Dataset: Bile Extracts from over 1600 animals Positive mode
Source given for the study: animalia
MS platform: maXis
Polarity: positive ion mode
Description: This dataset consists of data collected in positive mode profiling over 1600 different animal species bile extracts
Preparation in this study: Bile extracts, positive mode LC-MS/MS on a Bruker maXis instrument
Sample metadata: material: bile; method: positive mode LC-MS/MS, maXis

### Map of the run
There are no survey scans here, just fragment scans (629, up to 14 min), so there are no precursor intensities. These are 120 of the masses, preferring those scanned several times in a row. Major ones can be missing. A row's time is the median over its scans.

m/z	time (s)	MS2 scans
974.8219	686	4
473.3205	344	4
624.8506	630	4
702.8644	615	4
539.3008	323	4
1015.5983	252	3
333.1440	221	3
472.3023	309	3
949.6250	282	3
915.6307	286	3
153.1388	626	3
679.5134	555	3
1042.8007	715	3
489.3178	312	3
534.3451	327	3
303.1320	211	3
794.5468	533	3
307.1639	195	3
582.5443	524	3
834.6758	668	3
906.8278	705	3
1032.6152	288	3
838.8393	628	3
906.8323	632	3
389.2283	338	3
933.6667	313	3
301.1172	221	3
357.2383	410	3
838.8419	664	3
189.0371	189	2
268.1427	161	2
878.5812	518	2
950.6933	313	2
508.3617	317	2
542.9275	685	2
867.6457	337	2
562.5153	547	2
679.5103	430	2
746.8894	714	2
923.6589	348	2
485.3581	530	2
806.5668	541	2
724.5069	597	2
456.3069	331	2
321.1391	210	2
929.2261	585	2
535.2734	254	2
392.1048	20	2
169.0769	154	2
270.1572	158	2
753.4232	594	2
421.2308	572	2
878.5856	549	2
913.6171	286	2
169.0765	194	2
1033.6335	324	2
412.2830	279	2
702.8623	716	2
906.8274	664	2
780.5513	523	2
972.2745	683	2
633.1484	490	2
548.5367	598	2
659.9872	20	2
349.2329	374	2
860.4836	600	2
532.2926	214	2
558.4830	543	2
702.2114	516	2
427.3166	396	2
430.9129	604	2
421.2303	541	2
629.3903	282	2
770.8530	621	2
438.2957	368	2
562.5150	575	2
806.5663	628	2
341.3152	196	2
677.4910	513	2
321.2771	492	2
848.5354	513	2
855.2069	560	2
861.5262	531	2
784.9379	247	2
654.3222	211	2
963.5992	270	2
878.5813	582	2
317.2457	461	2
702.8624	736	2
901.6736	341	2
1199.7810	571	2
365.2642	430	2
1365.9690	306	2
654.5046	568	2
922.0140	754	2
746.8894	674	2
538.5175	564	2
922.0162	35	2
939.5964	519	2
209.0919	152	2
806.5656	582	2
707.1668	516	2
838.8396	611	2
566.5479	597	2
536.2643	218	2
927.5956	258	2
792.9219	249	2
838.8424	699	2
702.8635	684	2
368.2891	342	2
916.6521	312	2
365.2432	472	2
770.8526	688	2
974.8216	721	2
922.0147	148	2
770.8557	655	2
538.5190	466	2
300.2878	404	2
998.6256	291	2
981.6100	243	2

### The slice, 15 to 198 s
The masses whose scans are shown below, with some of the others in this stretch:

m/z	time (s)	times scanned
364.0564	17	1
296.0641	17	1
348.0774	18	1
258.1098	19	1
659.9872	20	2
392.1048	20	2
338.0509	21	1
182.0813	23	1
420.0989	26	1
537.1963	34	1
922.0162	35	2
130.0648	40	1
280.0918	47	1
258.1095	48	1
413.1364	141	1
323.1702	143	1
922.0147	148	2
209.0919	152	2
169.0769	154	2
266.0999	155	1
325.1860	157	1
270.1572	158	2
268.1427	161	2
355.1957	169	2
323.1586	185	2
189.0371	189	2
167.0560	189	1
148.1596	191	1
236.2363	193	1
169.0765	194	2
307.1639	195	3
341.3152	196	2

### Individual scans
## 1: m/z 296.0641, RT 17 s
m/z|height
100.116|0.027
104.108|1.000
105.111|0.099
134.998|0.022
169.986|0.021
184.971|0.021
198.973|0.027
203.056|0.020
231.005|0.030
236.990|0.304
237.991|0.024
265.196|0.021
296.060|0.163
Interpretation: Mass differences fit C3H9N to 236.990. By mass alone: 104.108 C5H14NO+. Often a marker: 104.108 (choline); isomers are possible. No formula scored well. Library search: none.

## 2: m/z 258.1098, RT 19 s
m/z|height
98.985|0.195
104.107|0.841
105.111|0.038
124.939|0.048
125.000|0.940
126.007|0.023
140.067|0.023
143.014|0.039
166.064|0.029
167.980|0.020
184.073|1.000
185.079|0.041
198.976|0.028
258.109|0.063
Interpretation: C8H20NO6P, seen as [M+H]+. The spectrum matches Glycero-3-phosphocholine, O(CC(O)CO)P(=O)([O-])OCC[N+](C)(C)C (MSI level 2). (Lipids and lipid-like molecules / Glycerophospholipids).
Peak formulas, by exact mass:
  98.985 H4O4P+
  104.107 C5H14NO+ choline
  125.000 C2H6O4P+
  184.073 C5H15NO4P+ phosphocholine head group
  258.109 precursor

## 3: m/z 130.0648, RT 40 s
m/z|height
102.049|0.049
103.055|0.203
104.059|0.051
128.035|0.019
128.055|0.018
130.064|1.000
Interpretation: Ion formula C9H8N+; adduct and structure open. This scan alone may not settle the call.
Peak formulas, by exact mass:
  103.055 C8H7+
  130.064 precursor

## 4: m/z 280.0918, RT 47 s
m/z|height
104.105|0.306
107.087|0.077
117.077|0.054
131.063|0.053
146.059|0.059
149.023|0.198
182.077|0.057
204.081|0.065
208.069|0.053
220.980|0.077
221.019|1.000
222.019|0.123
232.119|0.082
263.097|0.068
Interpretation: Tentatively Glycero-3-phosphocholine, C[N+](C)(C)CCOP(=O)([O-])OCC(O)CO (C8H20NO6P, [M+Na]+). Class: Glycerophospholipids. This scan alone may not settle the call.
Structure candidates for C8H20NO6P [M+Na]+, most likely first:
  Glycero-3-phosphocholine, C[N+](C)(C)CCOP(=O)([O-])OCC(O)CO, p=0.54
  beta-glycerylphosphocholine, C[N+](C)(C)CCOP(=O)([O-])OC(CO)CO, p=0.08
  other, p=0.38
Peak formulas, by exact mass:
  221.019 C5H11NaO6P+

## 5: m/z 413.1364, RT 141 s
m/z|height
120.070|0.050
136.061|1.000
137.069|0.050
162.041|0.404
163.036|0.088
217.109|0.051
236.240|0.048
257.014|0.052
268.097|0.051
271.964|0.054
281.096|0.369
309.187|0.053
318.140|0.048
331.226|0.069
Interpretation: [M+H]+ of C15H20N6O8, probably N6-Threonylcarbamoyladenosine, CC(O)C(NC(=O)Nc1ncnc2c1ncn2C1OC(CO)C(O)C1O)C(=O)O. Class: Purine nucleosides.
Structure candidates for C15H20N6O8 [M+H]+, most likely first:
  N6-Threonylcarbamoyladenosine, CC(O)C(NC(=O)Nc1ncnc2c1ncn2C1OC(CO)C(O)C1O)C(=O)O, p=0.74
  other, p=0.26
Peak formulas, by exact mass:
  162.041 C6H4N5O+
  217.109 C11H13N4O+
  257.014 C7H5N4O7+
  281.096 C9H17N2O8+

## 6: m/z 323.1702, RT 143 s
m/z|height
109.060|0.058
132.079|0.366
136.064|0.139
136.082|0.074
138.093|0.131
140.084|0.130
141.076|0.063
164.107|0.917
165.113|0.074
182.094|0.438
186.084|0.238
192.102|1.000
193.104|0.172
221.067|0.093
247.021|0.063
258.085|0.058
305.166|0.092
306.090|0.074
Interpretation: By mass alone: 141.076 C5H9N4O+. Ranked ion formulas (unconfirmed): C15H23N4O4+, score 0.16. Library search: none.

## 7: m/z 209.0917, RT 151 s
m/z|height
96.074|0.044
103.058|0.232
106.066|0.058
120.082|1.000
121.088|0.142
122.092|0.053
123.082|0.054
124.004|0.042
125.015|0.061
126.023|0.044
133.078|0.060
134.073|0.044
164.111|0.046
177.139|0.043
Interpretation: Best ion formula, uncertain: C10H13N2O3+. Another ion of the same compound would help confirm this.
Peak formulas, by exact mass:
  106.066 C7H8N+
  120.082 C8H10N+

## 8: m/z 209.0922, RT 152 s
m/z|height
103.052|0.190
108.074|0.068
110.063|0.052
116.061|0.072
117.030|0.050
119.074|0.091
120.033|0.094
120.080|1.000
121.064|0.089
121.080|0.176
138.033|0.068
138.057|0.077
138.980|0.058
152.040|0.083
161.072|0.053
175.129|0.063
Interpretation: Best ion formula, uncertain: C10H13N2O3+. Another ion of the same compound would help confirm this.
Peak formulas, by exact mass:
  117.030 C3H5N2O3+
  120.080 C8H10N+
  121.064 C8H9O+

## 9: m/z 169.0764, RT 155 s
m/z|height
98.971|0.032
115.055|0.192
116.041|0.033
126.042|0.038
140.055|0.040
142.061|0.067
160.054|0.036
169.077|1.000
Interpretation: Ion formula C11H9N2+; adduct and structure open. This scan alone may not settle the call.

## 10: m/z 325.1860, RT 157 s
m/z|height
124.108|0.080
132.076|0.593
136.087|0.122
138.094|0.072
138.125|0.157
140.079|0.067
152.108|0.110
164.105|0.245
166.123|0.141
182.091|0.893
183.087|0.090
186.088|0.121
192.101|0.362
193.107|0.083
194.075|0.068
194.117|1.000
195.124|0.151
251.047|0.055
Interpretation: By mass alone: 152.108 C9H14NO+. Ranked ion formulas (unconfirmed): C15H25N4O4+, score 0.38. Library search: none.

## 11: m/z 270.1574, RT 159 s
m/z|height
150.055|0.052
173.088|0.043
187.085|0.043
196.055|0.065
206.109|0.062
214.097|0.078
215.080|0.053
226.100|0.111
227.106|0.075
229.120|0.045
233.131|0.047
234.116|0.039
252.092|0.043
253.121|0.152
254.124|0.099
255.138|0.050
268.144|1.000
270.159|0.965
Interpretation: Ranked ion formulas (unconfirmed): C16H20N3O+, score 0.59. Top candidate: [M+H]+ of C16H19N3O. Assuming C16H20N3O+: peaks explained: 214.097 C12H12N3O+, 187.085 C11H11N2O+. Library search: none.

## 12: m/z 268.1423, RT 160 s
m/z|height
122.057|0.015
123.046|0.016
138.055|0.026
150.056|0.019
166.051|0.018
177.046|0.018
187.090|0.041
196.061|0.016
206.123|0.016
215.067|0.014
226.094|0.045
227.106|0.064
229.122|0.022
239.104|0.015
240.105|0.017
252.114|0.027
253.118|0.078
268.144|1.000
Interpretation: Best ion formula, uncertain: C16H18N3O+. This scan alone may not settle the call.

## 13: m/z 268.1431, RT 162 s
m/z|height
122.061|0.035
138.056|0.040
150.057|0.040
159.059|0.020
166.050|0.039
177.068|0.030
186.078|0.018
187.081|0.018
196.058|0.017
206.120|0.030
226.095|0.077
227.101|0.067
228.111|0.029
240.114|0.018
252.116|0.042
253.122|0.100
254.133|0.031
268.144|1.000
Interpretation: Best ion formula, uncertain: C16H18N3O+.

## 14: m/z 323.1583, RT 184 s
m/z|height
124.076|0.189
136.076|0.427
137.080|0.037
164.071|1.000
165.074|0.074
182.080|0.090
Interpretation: Best ion formula, uncertain: C16H23N2O5+.
Peak formulas, by exact mass:
  124.076 C7H10NO+
  136.076 C8H10NO+
  164.071 C9H10NO2+
  182.080 C9H12NO3+

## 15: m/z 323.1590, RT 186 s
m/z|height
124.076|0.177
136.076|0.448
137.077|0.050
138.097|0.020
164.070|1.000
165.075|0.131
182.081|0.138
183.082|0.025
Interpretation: Best ion formula, uncertain: C16H23N2O5+.
Peak formulas, by exact mass:
  124.076 C7H10NO+
  136.076 C8H10NO+
  164.070 C9H10NO2+
  182.081 C9H12NO3+

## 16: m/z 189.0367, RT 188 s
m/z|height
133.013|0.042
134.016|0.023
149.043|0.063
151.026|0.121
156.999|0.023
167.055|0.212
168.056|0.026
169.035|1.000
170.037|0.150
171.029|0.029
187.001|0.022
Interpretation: Best ion formula, uncertain: C5H10NaO6+. Another ion of the same compound would help confirm this. Some main peaks are unassigned, so the spectrum may be mixed.

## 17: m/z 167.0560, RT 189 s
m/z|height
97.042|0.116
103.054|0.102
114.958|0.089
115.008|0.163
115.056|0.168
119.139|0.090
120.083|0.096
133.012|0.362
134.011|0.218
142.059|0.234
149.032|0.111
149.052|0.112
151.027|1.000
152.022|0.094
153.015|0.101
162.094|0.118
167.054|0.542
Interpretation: Best ion formula, uncertain: C5H11O6+. This scan alone may not settle the call. Some main peaks are unassigned, so the spectrum may be mixed.

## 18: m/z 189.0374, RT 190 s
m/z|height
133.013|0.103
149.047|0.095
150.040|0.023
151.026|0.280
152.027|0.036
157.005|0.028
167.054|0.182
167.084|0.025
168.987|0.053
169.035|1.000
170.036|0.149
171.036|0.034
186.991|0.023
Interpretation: Best ion formula, uncertain: C5H10NaO6+. Another ion of the same compound would help confirm this. Some main peaks are unassigned, so the spectrum may be mixed.

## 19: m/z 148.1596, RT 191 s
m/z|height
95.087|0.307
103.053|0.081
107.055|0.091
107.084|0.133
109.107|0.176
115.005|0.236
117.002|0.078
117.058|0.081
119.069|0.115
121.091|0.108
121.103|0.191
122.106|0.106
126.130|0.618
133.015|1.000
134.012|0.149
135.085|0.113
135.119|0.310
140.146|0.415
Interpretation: No formula scored well. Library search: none.

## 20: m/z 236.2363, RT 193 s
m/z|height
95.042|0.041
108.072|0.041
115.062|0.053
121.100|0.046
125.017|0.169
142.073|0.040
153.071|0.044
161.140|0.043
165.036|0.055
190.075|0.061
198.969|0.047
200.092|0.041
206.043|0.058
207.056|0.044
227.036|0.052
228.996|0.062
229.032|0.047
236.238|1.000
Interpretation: No formula scored well. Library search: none.

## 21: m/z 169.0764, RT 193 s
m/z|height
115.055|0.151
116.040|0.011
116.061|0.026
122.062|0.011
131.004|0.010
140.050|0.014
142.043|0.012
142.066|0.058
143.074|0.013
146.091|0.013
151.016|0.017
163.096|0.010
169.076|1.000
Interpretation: Ion formula C11H9N2+; adduct and structure open. This scan alone may not settle the call.

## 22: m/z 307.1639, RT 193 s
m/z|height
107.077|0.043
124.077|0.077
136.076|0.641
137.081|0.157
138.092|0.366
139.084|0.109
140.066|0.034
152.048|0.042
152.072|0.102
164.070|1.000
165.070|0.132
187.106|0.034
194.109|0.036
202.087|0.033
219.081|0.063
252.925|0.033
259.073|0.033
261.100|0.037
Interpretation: Best ion formula, uncertain: C16H23N2O4+. Another ion of the same compound would help confirm this.
Peak formulas, by exact mass:
  124.077 C7H10NO+
  136.076 C8H10NO+
  138.092 C8H12NO+
  152.048 C11H6N+
  164.070 C9H10NO2+
  165.070 C13H9+

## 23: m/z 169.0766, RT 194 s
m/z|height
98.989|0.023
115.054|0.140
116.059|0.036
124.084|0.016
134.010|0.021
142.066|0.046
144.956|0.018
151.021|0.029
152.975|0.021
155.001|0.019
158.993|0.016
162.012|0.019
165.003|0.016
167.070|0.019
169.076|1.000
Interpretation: Likely formula C11H8N2 ([M+H]+, ion C11H9N2+).

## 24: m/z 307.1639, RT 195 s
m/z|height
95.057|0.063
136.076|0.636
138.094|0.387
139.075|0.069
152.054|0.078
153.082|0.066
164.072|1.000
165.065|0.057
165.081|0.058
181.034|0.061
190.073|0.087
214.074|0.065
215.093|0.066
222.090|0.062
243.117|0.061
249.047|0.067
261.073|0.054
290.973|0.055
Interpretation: Best ion formula, uncertain: C16H23N2O4+.
Peak formulas, by exact mass:
  136.076 C8H10NO+
  139.075 C8H11O2+
  164.072 C9H10NO2+
  165.065 C8H9N2O2+
  222.090 C15H12NO+

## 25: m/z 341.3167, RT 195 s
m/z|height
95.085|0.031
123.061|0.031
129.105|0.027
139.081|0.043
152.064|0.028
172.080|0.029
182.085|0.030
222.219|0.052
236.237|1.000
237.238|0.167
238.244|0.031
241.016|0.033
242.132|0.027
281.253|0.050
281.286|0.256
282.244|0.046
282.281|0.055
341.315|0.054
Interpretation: Ranked ion formulas (unconfirmed): C20H41N2O2+, score 0.23. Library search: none.

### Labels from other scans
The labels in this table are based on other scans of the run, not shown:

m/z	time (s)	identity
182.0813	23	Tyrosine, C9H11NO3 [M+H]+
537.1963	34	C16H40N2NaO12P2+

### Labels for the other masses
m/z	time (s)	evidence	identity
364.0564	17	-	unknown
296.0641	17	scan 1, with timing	probably [M+K]+ of the molecule that gives 258.1098 (putatively Glycero-3-phosphocholine)
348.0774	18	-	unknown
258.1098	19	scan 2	putatively Glycero-3-phosphocholine, C8H20NO6P [M+H]+
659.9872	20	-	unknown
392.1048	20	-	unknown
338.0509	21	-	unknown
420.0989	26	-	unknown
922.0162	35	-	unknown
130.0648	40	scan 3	probably C9H8N+
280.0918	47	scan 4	tentatively Glycero-3-phosphocholine, C8H20NO6P [M+Na]+
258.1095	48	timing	probably [M+H]+ of the molecule that gives 280.0918 (tentatively Glycero-3-phosphocholine)
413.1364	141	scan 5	likely N6-Threonylcarbamoyladenosine, C15H20N6O8 [M+H]+
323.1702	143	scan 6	unknown
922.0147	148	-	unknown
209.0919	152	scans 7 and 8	tentatively C10H13N2O3+
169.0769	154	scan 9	probably C11H9N2+
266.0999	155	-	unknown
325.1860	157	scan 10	unknown
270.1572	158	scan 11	unknown
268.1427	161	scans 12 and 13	tentatively C16H18N3O+
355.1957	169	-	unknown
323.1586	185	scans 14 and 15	tentatively C16H23N2O5+
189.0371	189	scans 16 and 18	tentatively C5H10NaO6+ (the spectrum may be mixed)
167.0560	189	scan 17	tentatively C5H11O6+ (the spectrum may be mixed)
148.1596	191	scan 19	unknown
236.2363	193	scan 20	unknown
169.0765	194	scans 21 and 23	probably C11H8N2 [M+H]+
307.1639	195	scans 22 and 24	tentatively C16H23N2O4+
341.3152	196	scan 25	unknown

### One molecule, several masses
- At 19 s, 2 masses probably come from one molecule, putatively Glycero-3-phosphocholine (C8H20NO6P): 258.1098 [M+H]+ and 296.0641 [M+K]+.
- At 47 s, 2 masses probably come from one molecule, tentatively Glycero-3-phosphocholine (C8H20NO6P): 280.0918 [M+Na]+ and 258.1095 [M+H]+.